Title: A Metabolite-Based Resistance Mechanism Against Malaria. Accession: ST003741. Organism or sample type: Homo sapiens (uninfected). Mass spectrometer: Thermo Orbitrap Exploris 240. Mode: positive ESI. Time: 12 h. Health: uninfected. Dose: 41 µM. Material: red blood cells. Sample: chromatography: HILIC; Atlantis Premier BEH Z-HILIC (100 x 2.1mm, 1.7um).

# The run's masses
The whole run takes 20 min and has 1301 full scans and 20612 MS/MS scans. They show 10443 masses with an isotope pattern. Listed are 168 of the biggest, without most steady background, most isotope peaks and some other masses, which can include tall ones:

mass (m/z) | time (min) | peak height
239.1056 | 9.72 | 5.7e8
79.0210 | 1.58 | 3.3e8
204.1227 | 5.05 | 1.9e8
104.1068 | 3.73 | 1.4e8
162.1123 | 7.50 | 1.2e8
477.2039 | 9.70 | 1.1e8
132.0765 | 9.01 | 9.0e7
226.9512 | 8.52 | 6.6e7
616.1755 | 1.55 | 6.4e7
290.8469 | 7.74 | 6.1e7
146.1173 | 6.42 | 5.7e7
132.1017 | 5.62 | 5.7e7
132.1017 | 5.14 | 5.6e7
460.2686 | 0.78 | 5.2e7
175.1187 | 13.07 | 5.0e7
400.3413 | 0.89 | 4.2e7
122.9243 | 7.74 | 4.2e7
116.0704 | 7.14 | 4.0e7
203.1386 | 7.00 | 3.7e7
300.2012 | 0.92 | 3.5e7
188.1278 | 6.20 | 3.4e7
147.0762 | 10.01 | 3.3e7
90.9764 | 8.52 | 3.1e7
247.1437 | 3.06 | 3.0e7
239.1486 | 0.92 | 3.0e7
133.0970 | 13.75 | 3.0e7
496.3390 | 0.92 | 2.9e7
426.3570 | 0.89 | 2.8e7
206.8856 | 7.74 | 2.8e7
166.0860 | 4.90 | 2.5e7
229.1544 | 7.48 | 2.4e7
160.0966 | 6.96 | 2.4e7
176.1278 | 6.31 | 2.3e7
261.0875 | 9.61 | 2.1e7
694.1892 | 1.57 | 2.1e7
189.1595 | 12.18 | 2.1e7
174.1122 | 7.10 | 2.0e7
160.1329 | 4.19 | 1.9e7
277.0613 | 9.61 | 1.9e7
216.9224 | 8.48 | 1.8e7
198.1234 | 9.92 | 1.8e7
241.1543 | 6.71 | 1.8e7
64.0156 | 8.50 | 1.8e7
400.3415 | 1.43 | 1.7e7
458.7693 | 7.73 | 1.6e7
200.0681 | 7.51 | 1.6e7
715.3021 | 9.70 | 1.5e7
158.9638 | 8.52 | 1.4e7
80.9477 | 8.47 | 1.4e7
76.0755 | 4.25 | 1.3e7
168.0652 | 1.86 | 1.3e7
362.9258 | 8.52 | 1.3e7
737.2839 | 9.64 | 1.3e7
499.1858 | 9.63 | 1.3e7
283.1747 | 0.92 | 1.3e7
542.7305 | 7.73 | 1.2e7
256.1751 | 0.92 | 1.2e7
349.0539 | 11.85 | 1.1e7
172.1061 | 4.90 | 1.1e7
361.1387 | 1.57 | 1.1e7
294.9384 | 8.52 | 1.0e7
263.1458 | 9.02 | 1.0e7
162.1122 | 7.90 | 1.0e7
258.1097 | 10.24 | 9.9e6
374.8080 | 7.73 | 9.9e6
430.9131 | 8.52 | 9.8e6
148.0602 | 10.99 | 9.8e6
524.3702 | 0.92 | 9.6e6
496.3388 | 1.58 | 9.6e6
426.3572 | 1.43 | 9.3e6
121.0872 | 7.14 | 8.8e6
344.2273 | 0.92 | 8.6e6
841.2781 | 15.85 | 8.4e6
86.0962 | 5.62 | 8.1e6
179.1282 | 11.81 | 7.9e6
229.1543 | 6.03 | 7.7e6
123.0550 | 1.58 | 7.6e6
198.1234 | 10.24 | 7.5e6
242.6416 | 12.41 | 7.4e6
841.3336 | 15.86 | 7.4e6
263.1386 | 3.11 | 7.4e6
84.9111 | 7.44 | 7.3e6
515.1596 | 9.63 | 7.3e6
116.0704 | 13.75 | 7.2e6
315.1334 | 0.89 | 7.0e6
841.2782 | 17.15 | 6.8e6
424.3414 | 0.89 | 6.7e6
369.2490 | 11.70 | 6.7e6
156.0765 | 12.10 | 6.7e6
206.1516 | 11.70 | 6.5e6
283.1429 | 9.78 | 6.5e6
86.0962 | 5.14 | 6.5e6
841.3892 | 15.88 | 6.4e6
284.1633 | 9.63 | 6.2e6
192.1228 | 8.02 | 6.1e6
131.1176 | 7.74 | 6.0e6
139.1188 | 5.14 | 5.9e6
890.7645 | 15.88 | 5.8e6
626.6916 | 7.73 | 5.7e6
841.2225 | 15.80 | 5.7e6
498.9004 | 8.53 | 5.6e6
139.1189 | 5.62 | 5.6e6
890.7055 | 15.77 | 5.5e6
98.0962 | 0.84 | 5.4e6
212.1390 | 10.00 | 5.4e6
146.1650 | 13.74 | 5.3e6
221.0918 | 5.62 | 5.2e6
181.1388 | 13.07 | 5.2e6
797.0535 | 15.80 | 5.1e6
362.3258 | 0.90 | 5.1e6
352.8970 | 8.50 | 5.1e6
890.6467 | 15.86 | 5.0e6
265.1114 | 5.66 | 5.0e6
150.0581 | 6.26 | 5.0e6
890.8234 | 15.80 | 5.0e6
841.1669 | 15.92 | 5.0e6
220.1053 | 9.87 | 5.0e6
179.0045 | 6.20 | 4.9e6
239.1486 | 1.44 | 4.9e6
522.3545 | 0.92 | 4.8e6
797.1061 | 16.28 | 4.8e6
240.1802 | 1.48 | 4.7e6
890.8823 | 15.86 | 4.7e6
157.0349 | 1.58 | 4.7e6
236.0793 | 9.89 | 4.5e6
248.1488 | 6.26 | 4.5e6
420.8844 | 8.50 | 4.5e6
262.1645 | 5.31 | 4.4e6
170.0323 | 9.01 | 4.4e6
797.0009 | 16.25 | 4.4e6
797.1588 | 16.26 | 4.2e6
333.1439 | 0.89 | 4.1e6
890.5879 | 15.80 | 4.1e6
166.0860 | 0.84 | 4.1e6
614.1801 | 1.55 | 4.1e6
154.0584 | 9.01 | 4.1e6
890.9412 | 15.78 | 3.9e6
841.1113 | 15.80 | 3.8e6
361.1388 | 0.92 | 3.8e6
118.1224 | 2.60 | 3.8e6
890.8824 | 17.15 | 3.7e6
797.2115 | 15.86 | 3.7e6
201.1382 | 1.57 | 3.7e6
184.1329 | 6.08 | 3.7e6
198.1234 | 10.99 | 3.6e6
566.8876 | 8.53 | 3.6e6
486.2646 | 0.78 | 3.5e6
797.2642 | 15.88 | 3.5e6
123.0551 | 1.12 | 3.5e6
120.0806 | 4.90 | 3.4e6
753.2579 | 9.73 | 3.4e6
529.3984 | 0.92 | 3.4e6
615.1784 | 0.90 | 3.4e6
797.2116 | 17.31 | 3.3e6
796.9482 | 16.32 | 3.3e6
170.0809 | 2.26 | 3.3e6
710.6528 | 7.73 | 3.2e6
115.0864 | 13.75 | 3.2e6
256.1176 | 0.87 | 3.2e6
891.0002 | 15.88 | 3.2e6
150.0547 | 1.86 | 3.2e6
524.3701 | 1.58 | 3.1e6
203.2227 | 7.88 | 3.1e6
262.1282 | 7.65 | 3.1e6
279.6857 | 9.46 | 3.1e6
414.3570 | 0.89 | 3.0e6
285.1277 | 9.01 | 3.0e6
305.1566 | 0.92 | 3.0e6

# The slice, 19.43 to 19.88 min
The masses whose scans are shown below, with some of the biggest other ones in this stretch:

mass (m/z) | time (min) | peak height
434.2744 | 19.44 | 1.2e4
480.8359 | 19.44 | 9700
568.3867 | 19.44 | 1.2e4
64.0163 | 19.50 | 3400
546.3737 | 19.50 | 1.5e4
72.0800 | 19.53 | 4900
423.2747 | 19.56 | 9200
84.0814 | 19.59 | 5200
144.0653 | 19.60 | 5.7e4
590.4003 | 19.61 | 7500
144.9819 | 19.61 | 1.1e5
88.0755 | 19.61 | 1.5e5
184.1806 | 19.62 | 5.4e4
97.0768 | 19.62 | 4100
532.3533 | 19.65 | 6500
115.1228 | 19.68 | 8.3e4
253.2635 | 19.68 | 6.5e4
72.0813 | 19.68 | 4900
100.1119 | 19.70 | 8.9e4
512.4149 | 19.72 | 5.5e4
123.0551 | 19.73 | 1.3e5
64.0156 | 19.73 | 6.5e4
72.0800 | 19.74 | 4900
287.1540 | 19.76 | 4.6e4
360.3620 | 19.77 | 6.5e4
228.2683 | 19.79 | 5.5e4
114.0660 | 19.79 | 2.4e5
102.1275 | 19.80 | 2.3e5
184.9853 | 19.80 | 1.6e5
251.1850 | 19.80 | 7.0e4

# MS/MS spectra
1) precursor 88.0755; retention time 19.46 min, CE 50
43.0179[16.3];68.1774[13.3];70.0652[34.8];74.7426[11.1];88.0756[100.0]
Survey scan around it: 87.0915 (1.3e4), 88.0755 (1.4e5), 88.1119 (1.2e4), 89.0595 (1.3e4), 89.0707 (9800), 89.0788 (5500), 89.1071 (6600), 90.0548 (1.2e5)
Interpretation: C4H10NO+; most likely C4H9NO as [M+H]+. No structure assigned. Confidence 0.88.
Annotated peaks:
- 88.0756 precursor
- 70.0652 C4H8N+ (loss of H2O)
- 43.0179 C2H3O+ (loss of C2H7N)
Structure candidates for C4H9NO [M+H]+, most likely first:
- 0.24 Dimethylacetamide, CC(=O)N(C)C
- 0.07 3-aminobutan-2-one, CC(=O)C(C)N
- 0.04 pyrrolidin-3-ol, OC1CCNC1
- 0.03 2-(1-Aziridinyl)ethanol, OCCN1CC1
- 0.62 not listed

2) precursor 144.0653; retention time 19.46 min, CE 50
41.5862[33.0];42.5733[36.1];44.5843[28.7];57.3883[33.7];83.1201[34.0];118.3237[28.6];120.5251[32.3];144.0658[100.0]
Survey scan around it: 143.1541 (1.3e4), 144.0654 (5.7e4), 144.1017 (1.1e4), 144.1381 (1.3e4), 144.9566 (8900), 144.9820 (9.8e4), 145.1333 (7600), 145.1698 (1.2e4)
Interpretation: The ion is C6H10NO3+. This scan alone may not settle the call. Much of the strong signal is not assigned to this ion.

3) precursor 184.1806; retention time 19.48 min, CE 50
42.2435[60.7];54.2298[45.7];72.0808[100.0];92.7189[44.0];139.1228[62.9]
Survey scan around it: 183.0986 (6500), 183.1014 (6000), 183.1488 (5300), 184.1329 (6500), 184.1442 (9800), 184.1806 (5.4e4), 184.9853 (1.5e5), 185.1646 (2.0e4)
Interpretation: The ion is C10H22N3+. This scan alone may not settle the call. Confidence 0.98.
Annotated peaks:
- 139.1228 C8H15N2+ (loss of C2H7N)
- 72.0808 C4H10N+

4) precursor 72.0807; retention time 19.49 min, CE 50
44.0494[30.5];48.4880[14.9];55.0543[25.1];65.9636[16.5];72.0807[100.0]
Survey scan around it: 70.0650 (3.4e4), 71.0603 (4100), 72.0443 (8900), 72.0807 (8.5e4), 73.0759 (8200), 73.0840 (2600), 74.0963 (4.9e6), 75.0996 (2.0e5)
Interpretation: C4H10N+; most likely C4H9N as [M+H]+. No structure assigned. Confidence 0.85.
Annotated peaks:
- 72.0807 precursor
- 55.0543 C4H7+ (loss of NH3)
- 44.0494 C2H6N+ (loss of C2H4)
Structure candidates for C4H9N [M+H]+, most likely first:
- 0.18 Pyrrolidine, C1CCNC1
- 0.82 not listed

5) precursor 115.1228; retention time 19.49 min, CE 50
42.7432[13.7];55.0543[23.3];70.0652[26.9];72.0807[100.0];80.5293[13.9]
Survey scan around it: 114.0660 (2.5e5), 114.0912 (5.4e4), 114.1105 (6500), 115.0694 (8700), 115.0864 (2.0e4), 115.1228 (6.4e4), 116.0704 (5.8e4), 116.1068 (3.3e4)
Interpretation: C6H15N2+; most likely C6H14N2 as [M+H]+. No structure assigned. Confidence 0.74.
Annotated peaks:
- 72.0807 C4H10N+ (loss of C2H5N)
- 70.0652 C4H8N+ (loss of C2H7N)
- 55.0543 C4H7+ (loss of C2H8N2)
Structure candidates for C6H14N2 [M+H]+, most likely first:
- 0.05 2,4,5-trimethylimidazolidine, CC1NC(C)C(C)N1
- 0.04 2-methyl-1,3-diazepane, CC1NCCCCN1
- 0.04 N'-ethenylbutane-1,4-diamine, C=CNCCCCN
- 0.03 2-(aziridin-1-yl)-2-methylpropan-1-amine, CC(C)(CN)N1CC1
- 0.84 not listed

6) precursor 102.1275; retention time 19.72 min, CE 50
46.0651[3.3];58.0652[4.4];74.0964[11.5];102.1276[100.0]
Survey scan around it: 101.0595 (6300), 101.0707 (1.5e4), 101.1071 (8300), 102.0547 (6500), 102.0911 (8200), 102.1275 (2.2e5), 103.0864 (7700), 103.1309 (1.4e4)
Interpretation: [M+H]+ of C6H15N, probably Triethylamine, CCN(CC)CC. Confidence 0.71. Class: Organonitrogen compounds.
Annotated peaks:
- 102.1276 precursor
- 74.0964 C4H12N+ (loss of C2H4)
- 58.0652 C3H8N+ (loss of C3H8)
- 46.0651 C2H8N+ (loss of C4H8)
Structure candidates for C6H15N [M+H]+, most likely first:
- 0.71 Triethylamine, CCN(CC)CC
- 0.29 not listed

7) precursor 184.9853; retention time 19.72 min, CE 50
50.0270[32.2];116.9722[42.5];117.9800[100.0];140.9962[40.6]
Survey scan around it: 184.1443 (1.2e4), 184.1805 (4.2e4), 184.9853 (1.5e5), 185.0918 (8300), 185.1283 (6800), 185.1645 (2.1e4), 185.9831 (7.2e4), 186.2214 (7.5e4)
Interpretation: Likely inorganic or metal-containing ion. This scan alone may not settle the call. Confidence 0.78.

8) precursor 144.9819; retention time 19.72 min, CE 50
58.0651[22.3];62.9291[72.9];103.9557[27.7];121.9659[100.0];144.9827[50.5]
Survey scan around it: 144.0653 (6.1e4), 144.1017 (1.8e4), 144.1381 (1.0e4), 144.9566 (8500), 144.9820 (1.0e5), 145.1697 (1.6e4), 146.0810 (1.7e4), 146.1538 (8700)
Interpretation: Likely inorganic or metal-containing ion. Confidence 0.65.

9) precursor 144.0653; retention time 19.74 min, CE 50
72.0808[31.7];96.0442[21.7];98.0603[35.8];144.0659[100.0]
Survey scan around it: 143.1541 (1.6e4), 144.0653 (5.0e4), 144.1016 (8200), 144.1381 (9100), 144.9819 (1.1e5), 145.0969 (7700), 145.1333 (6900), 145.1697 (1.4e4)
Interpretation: C6H10NO3+; most likely C6H9NO3 as [M+H]+. No structure assigned. Confidence 0.83. Class: Carboxylic acids and derivatives.
Annotated peaks:
- 144.0659 precursor
- 98.0603 C5H8NO+ (loss of CH2O2)
- 96.0442 C5H6NO+ (loss of CH4O2)
- 72.0808 C4H10N+ (loss of C2O3)
Structure candidates for C6H9NO3 [M+H]+, most likely first:
- 0.32 Trimethadione, CN1C(=O)OC(C)(C)C1=O
- 0.68 not listed

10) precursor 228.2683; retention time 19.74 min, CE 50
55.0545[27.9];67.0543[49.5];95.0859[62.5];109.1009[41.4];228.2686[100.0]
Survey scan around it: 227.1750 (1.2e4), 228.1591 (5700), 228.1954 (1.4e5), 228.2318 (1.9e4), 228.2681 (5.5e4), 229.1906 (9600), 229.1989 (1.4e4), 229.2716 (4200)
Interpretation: Best ion formula, uncertain: C15H34N+. The spectrum may be mixed.

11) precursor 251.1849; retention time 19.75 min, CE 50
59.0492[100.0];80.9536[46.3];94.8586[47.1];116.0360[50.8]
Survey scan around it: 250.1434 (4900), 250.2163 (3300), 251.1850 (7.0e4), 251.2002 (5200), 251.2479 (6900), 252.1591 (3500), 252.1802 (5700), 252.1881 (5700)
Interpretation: Best ion formula, uncertain: C12H27O5+. Much of the strong signal is not assigned to this ion.

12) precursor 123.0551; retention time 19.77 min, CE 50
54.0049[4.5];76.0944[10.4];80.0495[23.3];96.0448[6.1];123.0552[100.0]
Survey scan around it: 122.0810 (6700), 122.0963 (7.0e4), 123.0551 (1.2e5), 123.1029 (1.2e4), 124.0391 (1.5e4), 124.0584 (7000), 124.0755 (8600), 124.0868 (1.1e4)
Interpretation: [M+H]+ of C6H6N2O; a weak lead is Isonicotinamide, NC(=O)c1ccncc1 or something close to it. Confidence 0.53.
Annotated peaks:
- 123.0552 precursor
- 96.0448 C5H6NO+ (loss of HCN)
- 80.0495 C5H6N+ (loss of HNCO)

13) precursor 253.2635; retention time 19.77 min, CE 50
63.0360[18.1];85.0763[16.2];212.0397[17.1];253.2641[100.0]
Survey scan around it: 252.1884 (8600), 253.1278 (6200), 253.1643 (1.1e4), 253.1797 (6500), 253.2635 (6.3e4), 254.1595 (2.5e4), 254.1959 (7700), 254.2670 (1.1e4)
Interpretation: Best ion formula, uncertain: C16H33N2+. This scan alone may not settle the call.

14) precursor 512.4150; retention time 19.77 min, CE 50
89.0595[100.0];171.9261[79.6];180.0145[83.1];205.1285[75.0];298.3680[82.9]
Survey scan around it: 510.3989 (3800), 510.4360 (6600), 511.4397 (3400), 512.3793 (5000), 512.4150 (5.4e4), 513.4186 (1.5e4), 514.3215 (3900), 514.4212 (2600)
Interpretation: Best ion formula, uncertain: C26H58NO8+. This scan alone may not settle the call.

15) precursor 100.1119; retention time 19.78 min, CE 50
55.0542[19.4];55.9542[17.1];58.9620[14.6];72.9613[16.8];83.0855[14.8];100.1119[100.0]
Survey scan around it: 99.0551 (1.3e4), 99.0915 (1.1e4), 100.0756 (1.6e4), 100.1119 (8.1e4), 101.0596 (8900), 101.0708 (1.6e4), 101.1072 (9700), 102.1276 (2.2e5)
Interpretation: The ion is C6H14N+.

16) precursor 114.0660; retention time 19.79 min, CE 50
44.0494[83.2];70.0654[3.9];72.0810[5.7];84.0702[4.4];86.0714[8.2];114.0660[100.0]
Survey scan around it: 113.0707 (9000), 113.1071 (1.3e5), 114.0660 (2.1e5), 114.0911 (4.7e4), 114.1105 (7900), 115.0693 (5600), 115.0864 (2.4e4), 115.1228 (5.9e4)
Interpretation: [M+H]+ of C4H7N3O, probably Creatinine, CN1CC(=O)NC1=N. Confidence 0.86.
Annotated peaks:
- 114.0660 precursor
- 86.0714 C3H8N3+ (loss of CO)
- 44.0494 C2H6N+ (loss of C2H2N2O)
Structure candidates for C4H7N3O [M+H]+, most likely first:
- 0.86 Creatinine, CN1CC(=O)NC1=N
- 0.14 not listed

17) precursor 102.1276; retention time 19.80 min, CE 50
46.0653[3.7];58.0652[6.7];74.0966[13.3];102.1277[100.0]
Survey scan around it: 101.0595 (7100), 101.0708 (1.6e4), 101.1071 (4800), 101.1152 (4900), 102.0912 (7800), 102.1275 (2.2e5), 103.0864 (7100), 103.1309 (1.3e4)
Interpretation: [M+H]+ of C6H15N, probably Triethylamine, CCN(CC)CC. Confidence 0.71. Class: Organonitrogen compounds.
Annotated peaks:
- 102.1277 precursor
- 74.0966 C4H12N+ (loss of C2H4)
- 58.0652 C3H8N+ (loss of C3H8)
- 46.0653 C2H8N+ (loss of C4H8)
Structure candidates for C6H15N [M+H]+, most likely first:
- 0.71 Triethylamine, CCN(CC)CC
- 0.29 not listed

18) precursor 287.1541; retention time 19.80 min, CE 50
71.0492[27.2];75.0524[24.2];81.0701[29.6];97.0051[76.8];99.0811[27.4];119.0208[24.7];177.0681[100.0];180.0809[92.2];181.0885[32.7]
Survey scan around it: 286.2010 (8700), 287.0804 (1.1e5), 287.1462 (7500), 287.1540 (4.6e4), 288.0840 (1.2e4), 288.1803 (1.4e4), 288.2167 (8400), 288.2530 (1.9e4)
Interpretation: Fragments with one fitting formula: 81.0701 C6H9+, 71.0492 C4H7O+. The spectrum may be mixed.

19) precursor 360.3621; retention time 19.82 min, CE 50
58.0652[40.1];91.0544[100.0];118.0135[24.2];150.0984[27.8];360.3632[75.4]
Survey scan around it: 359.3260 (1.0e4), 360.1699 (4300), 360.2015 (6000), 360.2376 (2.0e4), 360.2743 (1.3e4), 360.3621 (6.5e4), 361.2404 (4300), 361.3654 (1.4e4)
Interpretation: [M]+ of C25H46N; a weak lead is Cetalkonium, CCCCCCCCCCCCCCCC[N+](C)(C)Cc1ccccc1 or something close to it. Confidence 0.60. Class: Benzene and substituted derivatives.
Annotated peaks:
- 360.3632 precursor
- 91.0544 C7H7+
- 58.0652 C3H8N+

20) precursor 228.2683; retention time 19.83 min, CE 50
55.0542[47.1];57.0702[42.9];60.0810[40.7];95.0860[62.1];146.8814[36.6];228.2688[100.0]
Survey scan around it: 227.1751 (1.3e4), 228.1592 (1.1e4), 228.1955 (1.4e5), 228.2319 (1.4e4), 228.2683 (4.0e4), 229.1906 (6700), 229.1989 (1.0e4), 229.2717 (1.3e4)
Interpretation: The ion is C15H34N+. Confidence 1.00. Class: Organonitrogen compounds. The spectrum may be mixed.
Annotated peaks:
- 228.2688 precursor
- 60.0810 C3H10N+
- 57.0702 C4H9+
- 55.0542 C4H7+

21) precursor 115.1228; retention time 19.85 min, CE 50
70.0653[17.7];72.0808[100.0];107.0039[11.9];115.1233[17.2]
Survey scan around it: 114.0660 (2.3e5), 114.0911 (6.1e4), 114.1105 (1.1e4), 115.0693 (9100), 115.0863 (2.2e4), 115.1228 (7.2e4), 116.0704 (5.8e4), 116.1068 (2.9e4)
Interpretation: C6H15N2+; most likely C6H14N2 as [M+H]+. No structure assigned. Confidence 0.78. Class: Organonitrogen compounds.
Annotated peaks:
- 115.1233 precursor
- 72.0808 C4H10N+ (loss of C2H5N)
- 70.0653 C4H8N+ (loss of C2H7N)
Structure candidates for C6H14N2 [M+H]+, most likely first:
- 0.13 3-imino-N,N-dimethylbutan-2-amine, CC(=N)C(C)N(C)C
- 0.06 1,4-Dimethylpiperazine, CN1CCN(C)CC1
- 0.05 1-ethylpiperazine, CCN1CCNCC1
- 0.76 not listed

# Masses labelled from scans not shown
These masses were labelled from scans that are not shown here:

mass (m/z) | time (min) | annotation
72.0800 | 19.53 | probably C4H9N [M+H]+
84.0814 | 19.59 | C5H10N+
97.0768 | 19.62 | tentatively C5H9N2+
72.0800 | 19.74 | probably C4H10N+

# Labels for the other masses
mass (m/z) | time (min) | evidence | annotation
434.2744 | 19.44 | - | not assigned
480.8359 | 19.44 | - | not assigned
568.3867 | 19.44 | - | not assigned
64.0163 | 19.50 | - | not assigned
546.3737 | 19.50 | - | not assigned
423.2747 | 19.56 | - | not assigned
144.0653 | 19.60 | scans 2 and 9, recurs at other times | probably C6H9NO3 [M+H]+ (perhaps background, or a peak's tail)
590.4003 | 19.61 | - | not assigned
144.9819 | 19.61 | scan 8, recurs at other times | probably an inorganic or metal-containing ion (perhaps background, or a peak's tail)
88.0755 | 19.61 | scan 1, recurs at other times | probably C4H9NO [M+H]+ (perhaps background, or a peak's tail)
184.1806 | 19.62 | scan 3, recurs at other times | probably C10H22N3+ (perhaps background, or a peak's tail)
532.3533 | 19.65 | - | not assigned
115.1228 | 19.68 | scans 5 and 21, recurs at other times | probably C6H14N2 [M+H]+ (perhaps background, or a peak's tail)
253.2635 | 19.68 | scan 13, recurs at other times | tentatively C16H33N2+ (perhaps background, or a peak's tail)
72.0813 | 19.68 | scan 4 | probably C4H9N [M+H]+
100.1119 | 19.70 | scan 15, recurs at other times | probably C6H14N+ (perhaps background, or a peak's tail)
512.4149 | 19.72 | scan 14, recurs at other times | tentatively C26H58NO8+ (perhaps background, or a peak's tail)
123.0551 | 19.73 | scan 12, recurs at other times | tentatively Isonicotinamide or an isomer, C6H6N2O [M+H]+ (perhaps background, or a peak's tail)
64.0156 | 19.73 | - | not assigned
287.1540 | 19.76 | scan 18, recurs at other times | not assigned (perhaps background, or a peak's tail)
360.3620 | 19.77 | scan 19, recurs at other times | tentatively Cetalkonium or an isomer, C25H46N [M]+, usually a lab contaminant (perhaps background, or a peak's tail)
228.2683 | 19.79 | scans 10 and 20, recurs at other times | tentatively C15H34N+ (the spectrum may be mixed) (perhaps background, or a peak's tail)
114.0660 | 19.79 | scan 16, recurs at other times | likely Creatinine, C4H7N3O [M+H]+ (perhaps background, or a peak's tail)
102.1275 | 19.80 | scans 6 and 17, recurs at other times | likely Triethylamine, C6H15N [M+H]+, usually a lab contaminant (perhaps background, or a peak's tail)
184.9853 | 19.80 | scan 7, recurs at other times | probably an inorganic or metal-containing ion (perhaps background, or a peak's tail)
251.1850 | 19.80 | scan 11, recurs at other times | tentatively C12H27O5+ (the spectrum may be mixed) (perhaps background, or a peak's tail)